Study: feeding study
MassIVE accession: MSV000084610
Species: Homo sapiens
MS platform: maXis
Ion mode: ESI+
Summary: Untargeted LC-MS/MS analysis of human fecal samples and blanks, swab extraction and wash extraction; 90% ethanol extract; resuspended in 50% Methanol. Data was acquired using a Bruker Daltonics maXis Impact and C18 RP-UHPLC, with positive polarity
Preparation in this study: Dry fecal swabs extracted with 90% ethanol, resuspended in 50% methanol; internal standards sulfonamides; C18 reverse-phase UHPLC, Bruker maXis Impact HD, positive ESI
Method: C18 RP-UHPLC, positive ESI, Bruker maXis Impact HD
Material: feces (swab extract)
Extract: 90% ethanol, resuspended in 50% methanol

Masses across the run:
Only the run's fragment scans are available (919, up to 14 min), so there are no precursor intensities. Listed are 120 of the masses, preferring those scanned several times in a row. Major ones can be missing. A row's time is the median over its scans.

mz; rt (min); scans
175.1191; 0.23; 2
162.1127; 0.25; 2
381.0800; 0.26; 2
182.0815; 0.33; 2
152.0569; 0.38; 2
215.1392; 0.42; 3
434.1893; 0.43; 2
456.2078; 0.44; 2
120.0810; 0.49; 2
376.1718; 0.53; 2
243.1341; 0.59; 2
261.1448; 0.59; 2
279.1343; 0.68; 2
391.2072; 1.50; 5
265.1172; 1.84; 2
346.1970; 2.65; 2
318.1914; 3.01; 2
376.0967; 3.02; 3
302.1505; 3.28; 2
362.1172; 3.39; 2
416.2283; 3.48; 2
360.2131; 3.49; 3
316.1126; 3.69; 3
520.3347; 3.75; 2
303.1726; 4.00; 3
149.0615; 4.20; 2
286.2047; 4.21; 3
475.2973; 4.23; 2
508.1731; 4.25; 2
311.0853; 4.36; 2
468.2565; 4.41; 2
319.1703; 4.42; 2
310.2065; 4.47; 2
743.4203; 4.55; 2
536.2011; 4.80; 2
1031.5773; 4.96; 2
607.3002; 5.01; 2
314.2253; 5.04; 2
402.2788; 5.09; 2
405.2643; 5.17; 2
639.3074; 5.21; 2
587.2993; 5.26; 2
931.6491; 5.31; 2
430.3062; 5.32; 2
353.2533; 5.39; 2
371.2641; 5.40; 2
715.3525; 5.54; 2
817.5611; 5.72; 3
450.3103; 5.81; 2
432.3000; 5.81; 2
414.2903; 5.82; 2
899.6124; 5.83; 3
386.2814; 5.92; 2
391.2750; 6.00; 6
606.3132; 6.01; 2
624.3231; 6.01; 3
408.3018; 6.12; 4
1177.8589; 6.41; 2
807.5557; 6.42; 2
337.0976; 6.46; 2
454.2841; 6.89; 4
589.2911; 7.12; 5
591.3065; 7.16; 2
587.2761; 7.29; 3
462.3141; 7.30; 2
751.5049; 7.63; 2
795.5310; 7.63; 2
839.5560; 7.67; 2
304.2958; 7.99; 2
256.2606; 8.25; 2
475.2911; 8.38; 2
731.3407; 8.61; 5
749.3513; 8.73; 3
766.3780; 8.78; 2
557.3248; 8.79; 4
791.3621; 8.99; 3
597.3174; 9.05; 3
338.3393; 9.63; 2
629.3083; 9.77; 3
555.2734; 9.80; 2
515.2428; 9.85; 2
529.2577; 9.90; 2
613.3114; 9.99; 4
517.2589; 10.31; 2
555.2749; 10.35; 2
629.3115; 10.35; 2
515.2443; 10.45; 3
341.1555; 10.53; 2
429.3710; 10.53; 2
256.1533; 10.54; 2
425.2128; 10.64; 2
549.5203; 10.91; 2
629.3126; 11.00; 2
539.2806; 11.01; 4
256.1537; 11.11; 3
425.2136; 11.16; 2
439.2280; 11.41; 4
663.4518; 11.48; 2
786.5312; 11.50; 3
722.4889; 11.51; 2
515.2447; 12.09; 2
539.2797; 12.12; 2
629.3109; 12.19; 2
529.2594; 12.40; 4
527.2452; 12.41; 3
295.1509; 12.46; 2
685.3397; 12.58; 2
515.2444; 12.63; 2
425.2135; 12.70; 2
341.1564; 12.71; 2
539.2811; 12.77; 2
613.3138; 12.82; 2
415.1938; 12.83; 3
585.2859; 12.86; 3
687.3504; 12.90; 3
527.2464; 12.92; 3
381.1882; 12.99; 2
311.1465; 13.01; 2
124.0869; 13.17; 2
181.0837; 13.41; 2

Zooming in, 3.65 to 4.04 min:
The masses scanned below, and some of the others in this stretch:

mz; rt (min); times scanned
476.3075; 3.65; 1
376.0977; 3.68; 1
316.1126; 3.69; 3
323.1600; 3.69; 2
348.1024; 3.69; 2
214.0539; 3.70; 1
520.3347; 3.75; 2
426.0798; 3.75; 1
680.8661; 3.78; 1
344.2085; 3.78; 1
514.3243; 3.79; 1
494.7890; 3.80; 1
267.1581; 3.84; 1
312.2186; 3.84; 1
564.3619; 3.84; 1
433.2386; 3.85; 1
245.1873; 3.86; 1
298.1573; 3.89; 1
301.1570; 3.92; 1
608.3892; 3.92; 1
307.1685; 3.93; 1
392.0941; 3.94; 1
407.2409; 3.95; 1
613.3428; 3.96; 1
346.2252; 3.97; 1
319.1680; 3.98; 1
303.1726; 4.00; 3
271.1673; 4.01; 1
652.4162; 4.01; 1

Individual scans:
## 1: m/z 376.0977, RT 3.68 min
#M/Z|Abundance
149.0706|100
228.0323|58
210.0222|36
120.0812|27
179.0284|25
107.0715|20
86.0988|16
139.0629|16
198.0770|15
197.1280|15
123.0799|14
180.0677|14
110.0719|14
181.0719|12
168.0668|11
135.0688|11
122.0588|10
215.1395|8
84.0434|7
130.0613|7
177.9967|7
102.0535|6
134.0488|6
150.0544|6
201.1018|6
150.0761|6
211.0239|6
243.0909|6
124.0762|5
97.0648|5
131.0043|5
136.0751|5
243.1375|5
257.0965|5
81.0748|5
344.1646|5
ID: COc1ccc2nc(S(=O)Cc3ncc(C(=O)O)c(OC)c3C)[nH]c2c1; C17H17N3O5S, [M+H]+. No standard was run. Estimated probability 1.00. Likely class: Benzimidazoles.
Chance of each structure for C17H17N3O5S [M+H]+:
  COc1ccc2nc(S(=O)Cc3ncc(C(=O)O)c(OC)c3C)[nH]c2c1, p=100%
  not listed, p=0%
Peak assignments:
  84.0434 C4H6NO+
  97.0648 C6H9O+
  107.0715 C4H11O3+
  110.0719 C5H8N3+
  120.0812 C8H10N+
  122.0588 C7H8NO+
  124.0762 C7H10NO+
  130.0613 C4H8N3O2+
  149.0706 C8H9N2O+ (*c1nc2ccc(OC)cc2[nH]1)
  150.0544 C8H8NO2+
  168.0668 C8H10NO3+ (*c1ncc(C(=O)O)c(OC)c1C)
  179.0284 C8H7N2OS+
  198.0770 C9H12NO4+
  201.1018 C12H13N2O+
  210.0222 C9H8NO3S+
  228.0323 C9H10NO4S+ (*S(=O)Cc1ncc(C(=O)O)c(OC)c1C)

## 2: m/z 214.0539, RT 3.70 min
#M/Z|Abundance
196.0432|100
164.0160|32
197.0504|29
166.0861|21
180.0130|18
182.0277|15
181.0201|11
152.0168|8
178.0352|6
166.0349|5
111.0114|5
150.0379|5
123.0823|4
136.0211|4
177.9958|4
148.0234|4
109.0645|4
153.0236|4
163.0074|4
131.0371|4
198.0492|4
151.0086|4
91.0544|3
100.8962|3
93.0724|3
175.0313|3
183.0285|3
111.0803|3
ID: The ion is C9H12NO3S+. Possibly formed in the source. Estimated probability 0.98.
Peak assignments:
  109.0645 C7H9O+
  111.0114 C2H7O3S+
  136.0211 C7H6NS+ (loss of C2H6O3)
  150.0379 C8H8NS+ (loss of CH2O2 + H2O)
  152.0168 C7H6NOS+ (loss of C2H6O2)
  164.0160 C8H6NOS+
  166.0861 C9H12NO2+ (loss of OS)
  180.0130 C8H6NO2S+
  182.0277 C8H8NO2S+ (loss of CH4O)
  196.0432 C9H10NO2S+ (loss of H2O)

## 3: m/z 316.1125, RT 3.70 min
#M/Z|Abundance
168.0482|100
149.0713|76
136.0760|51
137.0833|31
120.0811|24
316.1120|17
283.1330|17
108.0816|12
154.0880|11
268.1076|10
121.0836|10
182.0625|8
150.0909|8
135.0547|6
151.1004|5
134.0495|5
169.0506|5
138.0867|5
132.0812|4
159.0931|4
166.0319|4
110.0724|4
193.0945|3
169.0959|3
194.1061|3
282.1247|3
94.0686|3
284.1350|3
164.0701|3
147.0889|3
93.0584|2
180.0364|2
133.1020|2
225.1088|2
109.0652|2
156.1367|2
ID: Formula C16H17N3O2S, ion [M+H]+. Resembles Omeprazole 4-desmethylthioether (COc1ccc2[nH]c(SCc3ncc(C)c(O)c3C)nc2c1) but not peak for peak; possibly an isomer. Class: Organoheterocyclic compounds > Benzimidazoles.
Peak assignments:
  108.0816 C7H10N+
  136.0760 C8H10NO+
  149.0713 C8H9N2O+
  168.0482 C8H10NOS+
  268.1076 C15H14N3O2+ (loss of CH4S)
  282.1247 C16H16N3O2+ (loss of H2S)
  316.1120 precursor

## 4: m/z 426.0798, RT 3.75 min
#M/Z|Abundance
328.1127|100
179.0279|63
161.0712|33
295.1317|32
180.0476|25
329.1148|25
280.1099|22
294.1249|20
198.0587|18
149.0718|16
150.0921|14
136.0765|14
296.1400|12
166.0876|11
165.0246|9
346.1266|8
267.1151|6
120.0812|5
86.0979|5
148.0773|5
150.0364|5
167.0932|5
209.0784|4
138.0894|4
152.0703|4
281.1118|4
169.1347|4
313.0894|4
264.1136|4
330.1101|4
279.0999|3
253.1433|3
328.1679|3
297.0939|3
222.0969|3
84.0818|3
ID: Likely formula C17H19N3O6S2 ([M+H]+, ion C17H20N3O6S2+). Estimated probability 0.94. Likely class: Benzimidazoles.
Peak assignments:
  86.0979 C5H12N+
  120.0812 C8H10N+
  136.0765 C8H10NO+
  148.0773 C9H10NO+
  149.0718 C8H9N2O+
  150.0364 C8H8NS+
  150.0921 C9H12NO+
  152.0703 C8H10NO2+
  161.0712 C9H9N2O+
  166.0876 C9H12NO2+
  179.0279 C8H7N2OS+
  180.0476 C9H10NOS+
  198.0587 C9H12NO2S+
  294.1249 C14H20N3O2S+
  295.1317 C14H19N2O5+
  328.1127 C17H18N3O2S+ (loss of H2O4S)

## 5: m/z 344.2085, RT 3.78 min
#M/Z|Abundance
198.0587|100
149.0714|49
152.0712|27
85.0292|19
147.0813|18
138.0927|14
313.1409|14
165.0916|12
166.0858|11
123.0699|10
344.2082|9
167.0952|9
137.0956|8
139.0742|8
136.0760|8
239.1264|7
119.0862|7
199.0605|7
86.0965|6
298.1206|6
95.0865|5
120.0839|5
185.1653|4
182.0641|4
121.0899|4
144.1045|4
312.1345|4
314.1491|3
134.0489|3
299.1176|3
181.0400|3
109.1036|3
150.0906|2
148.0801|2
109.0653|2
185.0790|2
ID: Tentative composition C17H30NO6+. This scan alone may not settle the call. Some main peaks are unassigned, so the spectrum may be mixed.

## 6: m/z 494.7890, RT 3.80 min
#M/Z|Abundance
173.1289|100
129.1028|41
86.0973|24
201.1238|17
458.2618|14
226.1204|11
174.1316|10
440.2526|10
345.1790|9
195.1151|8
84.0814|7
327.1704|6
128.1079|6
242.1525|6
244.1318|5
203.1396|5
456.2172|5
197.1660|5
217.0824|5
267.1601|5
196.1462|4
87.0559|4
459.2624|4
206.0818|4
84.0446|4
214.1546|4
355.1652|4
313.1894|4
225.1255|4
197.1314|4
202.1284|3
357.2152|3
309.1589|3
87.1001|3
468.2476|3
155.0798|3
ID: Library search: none. No confident formula. Small ions: 86.0973 C5H12N+, 84.0814 C5H10N+. Commonly read as 86.0973 (leucine or isoleucine immonium), though other structures fit.

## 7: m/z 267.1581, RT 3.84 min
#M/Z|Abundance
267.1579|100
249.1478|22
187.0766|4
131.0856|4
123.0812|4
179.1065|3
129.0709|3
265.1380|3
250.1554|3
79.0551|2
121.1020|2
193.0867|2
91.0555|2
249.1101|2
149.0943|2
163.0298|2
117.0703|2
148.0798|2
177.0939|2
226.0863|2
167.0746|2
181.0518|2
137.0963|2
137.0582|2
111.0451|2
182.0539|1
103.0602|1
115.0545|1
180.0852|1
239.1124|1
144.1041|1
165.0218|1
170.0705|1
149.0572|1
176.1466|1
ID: Tentative composition C15H23O4+. Estimated probability 0.80.
Peak assignments:
  79.0551 C6H7+
  91.0555 C7H7+
  111.0451 C6H7O2+
  115.0545 C9H7+
  117.0703 C9H9+
  121.1020 C9H13+
  129.0709 C10H9+
  131.0856 C10H11+
  137.0963 C9H13O+
  179.1065 C11H15O2+ (loss of C4H8O2)
  187.0766 C12H11O2+
  193.0867 C11H13O3+ (loss of C4H10O)
  249.1478 C15H21O3+ (loss of H2O)
  267.1579 precursor

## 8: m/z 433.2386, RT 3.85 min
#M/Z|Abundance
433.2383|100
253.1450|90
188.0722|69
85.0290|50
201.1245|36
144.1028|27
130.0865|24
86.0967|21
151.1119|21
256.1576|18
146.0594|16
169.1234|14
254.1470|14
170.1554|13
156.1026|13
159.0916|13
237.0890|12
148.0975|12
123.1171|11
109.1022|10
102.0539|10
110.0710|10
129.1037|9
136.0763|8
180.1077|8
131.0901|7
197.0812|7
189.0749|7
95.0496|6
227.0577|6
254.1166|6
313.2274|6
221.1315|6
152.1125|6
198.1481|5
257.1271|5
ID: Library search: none. No confident formula. Small ions: 148.0975 C6H14NO3+, 129.1037 C6H13N2O+, 123.1171 C9H15+, 109.1022 C8H13+, 102.0539 C4H8NO2+, 86.0967 C5H12N+, 85.0290 C4H5O2+. Commonly read as 86.0967 (leucine or isoleucine immonium), though other structures fit.

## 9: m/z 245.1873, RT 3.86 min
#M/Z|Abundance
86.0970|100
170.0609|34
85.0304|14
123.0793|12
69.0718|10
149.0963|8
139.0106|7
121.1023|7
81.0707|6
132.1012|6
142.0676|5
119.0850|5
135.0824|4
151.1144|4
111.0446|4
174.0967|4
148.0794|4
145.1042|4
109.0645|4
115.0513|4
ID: [M+H]+ of C12H24N2O3; a weak lead is H-Leu-Ile-OH, CCC(C)C(NC(=O)C(N)CC(C)C)C(=O)O or something close to it. Estimated probability 0.51. Likely class: Carboxylic acids and derivatives.
Peak assignments:
  81.0707 C6H9+
  86.0970 C5H12N+
  111.0446 C6H7O2+
  119.0850 C9H11+
  121.1023 C9H13+
  132.1012 C6H14NO2+
  149.0963 C10H13O+

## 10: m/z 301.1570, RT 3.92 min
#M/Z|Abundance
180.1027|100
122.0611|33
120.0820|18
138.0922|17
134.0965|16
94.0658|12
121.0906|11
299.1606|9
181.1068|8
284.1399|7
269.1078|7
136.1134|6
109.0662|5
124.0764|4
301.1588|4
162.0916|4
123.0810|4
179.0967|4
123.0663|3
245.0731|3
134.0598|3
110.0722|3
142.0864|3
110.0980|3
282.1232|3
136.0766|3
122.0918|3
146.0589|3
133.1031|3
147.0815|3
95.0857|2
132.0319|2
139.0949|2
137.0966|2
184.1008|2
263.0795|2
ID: The ion is C17H21N2O3+. Estimated probability 0.98.
Peak assignments:
  94.0658 C6H8N+
  109.0662 C7H9O+
  120.0820 C8H10N+
  122.0611 C7H8NO+
  124.0764 C7H10NO+
  134.0965 C9H12N+
  136.1134 C9H14N+
  138.0922 C8H12NO+
  180.1027 C10H14NO2+
  301.1588 precursor

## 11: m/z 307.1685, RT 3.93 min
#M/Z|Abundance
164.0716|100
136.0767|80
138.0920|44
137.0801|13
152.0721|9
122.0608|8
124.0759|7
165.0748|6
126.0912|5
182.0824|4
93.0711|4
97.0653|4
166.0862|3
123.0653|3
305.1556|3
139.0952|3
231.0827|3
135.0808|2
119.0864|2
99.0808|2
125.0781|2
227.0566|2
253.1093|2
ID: The ion is C16H23N2O4+. Estimated probability 0.99.
Peak assignments:
  122.0608 C7H8NO+
  124.0759 C7H10NO+
  126.0912 C7H12NO+
  136.0767 C8H10NO+
  138.0920 C8H12NO+
  152.0721 C8H10NO2+
  164.0716 C9H10NO2+
  182.0824 C9H12NO3+

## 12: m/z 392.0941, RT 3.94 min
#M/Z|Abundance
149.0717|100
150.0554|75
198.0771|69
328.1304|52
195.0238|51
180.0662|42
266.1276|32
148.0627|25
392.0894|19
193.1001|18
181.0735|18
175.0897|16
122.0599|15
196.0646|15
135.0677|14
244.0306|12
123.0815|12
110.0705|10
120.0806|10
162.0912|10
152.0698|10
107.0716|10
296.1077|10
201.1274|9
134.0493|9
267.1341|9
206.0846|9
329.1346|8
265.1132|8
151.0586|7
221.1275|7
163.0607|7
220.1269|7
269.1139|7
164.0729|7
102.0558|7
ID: Likely formula C17H17N3O6S ([M+H]+, ion C17H18N3O6S+). Estimated probability 0.87. Likely class: Benzimidazoles.
Chance of each structure for C17H17N3O6S [M+H]+:
  COc1ccc2nc(S(=O)(=O)Cc3ncc(C(=O)O)c(OC)c3C)[nH]c2c1 (in silico), p=17%
  not listed, p=83%
Peak assignments:
  102.0558 C4H8NO2+
  107.0716 C4H11O3+
  110.0705 C5H8N3+
  120.0806 C8H10N+
  122.0599 C7H8NO+
  149.0717 C8H9N2O+
  150.0554 C8H8NO2+
  152.0698 C8H10NO2+
  162.0912 C10H12NO+
  163.0607 C6H11O5+
  180.0662 C9H10NO3+
  198.0771 C9H12NO4+
  201.1274 C14H17O+
  266.1276 C16H16N3O+
  328.1304 C17H18N3O4+ (loss of O2S)
  392.0894 precursor

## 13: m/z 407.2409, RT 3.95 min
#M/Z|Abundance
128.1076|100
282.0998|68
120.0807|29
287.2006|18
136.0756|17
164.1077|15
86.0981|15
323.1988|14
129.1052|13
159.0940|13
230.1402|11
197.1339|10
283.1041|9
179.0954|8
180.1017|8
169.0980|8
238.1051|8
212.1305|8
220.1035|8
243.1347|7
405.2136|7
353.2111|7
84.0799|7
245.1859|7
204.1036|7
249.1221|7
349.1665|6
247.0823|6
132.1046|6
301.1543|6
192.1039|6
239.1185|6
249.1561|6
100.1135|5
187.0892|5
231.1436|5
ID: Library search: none. No confident formula. Small ions: 100.1135 C6H14N+, 86.0981 C5H12N+, 84.0799 C5H10N+.

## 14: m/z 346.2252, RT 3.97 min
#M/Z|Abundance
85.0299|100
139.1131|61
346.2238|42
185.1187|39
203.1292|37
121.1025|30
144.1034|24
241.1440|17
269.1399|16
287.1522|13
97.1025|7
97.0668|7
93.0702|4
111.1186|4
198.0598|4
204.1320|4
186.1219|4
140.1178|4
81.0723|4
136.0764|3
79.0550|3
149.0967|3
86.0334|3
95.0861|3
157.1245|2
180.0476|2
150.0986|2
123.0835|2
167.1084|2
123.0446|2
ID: Probably CAR 10:1;O2, C17H31NO6, as [M+H]+. Estimated probability 0.77.
Peak assignments:
  85.0299 C4H5O2+
  93.0702 C7H9+
  97.1025 C7H13+
  111.1186 C8H15+
  121.1025 C9H13+
  139.1131 C9H15O+
  144.1034 C7H14NO2+
  185.1187 C10H17O3+
  203.1292 C10H19O4+
  241.1440 C13H21O4+
  269.1399 C14H21O5+
  287.1522 C14H23O6+ (loss of C3H9N)
  346.2238 precursor

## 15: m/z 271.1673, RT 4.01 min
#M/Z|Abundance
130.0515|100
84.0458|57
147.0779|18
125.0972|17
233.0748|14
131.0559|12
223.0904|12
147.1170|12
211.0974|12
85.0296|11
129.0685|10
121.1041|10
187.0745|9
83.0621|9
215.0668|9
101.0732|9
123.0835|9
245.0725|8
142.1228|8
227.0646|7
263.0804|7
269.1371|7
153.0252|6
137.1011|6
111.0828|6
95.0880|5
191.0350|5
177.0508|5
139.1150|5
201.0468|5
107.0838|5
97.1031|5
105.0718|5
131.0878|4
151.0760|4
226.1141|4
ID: Likely formula C13H22N2O4 ([M+H]+, ion C13H23N2O4+). Estimated probability 0.87. Likely class: Carboxylic acids and derivatives.
Peak assignments:
  84.0458 C4H6NO+
  85.0296 C4H5O2+
  125.0972 C8H13O+
  130.0515 C5H8NO3+
  142.1228 C8H16NO+
  147.0779 C5H11N2O3+
  147.1170 C11H15+
  151.0760 C9H11O2+
  211.0974 C11H15O4+ (loss of C2H8N2)

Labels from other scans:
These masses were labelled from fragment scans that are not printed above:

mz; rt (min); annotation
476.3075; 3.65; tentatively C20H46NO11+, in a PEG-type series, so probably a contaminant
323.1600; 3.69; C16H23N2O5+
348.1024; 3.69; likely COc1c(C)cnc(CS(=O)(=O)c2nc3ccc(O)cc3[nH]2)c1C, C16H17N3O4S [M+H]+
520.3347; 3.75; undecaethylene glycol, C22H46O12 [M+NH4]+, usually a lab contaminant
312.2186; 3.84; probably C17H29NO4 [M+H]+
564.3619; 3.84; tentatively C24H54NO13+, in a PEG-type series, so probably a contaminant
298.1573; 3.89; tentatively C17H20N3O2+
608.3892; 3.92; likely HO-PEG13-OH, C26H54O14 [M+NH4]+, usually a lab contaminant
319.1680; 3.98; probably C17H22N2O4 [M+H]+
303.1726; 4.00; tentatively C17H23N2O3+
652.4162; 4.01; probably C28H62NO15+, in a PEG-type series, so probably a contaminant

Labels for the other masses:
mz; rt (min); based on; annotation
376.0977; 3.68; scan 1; COc1ccc2nc(S(=O)Cc3ncc(C(=O)O)c(OC)c3C)[nH]c2c1, C17H17N3O5S [M+H]+
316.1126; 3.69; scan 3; tentatively Omeprazole 4-desmethylthioether or an isomer, C16H17N3O2S [M+H]+
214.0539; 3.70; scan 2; C9H12NO3S+
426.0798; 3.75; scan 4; probably C17H19N3O6S2 [M+H]+
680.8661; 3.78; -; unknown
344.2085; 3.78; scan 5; tentatively C17H30NO6+ (the spectrum may be mixed)
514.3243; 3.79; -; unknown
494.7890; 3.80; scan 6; unknown
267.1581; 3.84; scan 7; tentatively C15H23O4+
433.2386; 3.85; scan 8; unknown
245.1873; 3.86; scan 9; tentatively H-Leu-Ile-OH or an isomer, C12H24N2O3 [M+H]+
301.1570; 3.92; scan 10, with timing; probably [M+H-H2O]+ of the molecule that gives 319.1680 (C17H22N2O4)
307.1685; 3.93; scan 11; C16H23N2O4+
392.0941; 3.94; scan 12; probably C17H17N3O6S [M+H]+
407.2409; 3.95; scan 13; unknown
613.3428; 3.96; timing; probably [M+Na]+ of the molecule that gives 608.3892 (likely HO-PEG13-OH), usually a lab contaminant
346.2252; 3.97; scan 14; likely CAR 10:1;O2, C17H31NO6 [M+H]+
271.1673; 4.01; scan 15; probably C13H22N2O4 [M+H]+

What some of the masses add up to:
- At 3.92 min, 2 masses probably come from one molecule, likely HO-PEG13-OH (C26H54O14), usually a lab contaminant: 608.3892 [M+NH4]+ and 613.3428 [M+Na]+.
- At 3.98 min, 2 masses probably come from one molecule, C17H22N2O4: 319.1680 [M+H]+ and 301.1570 [M+H-H2O]+.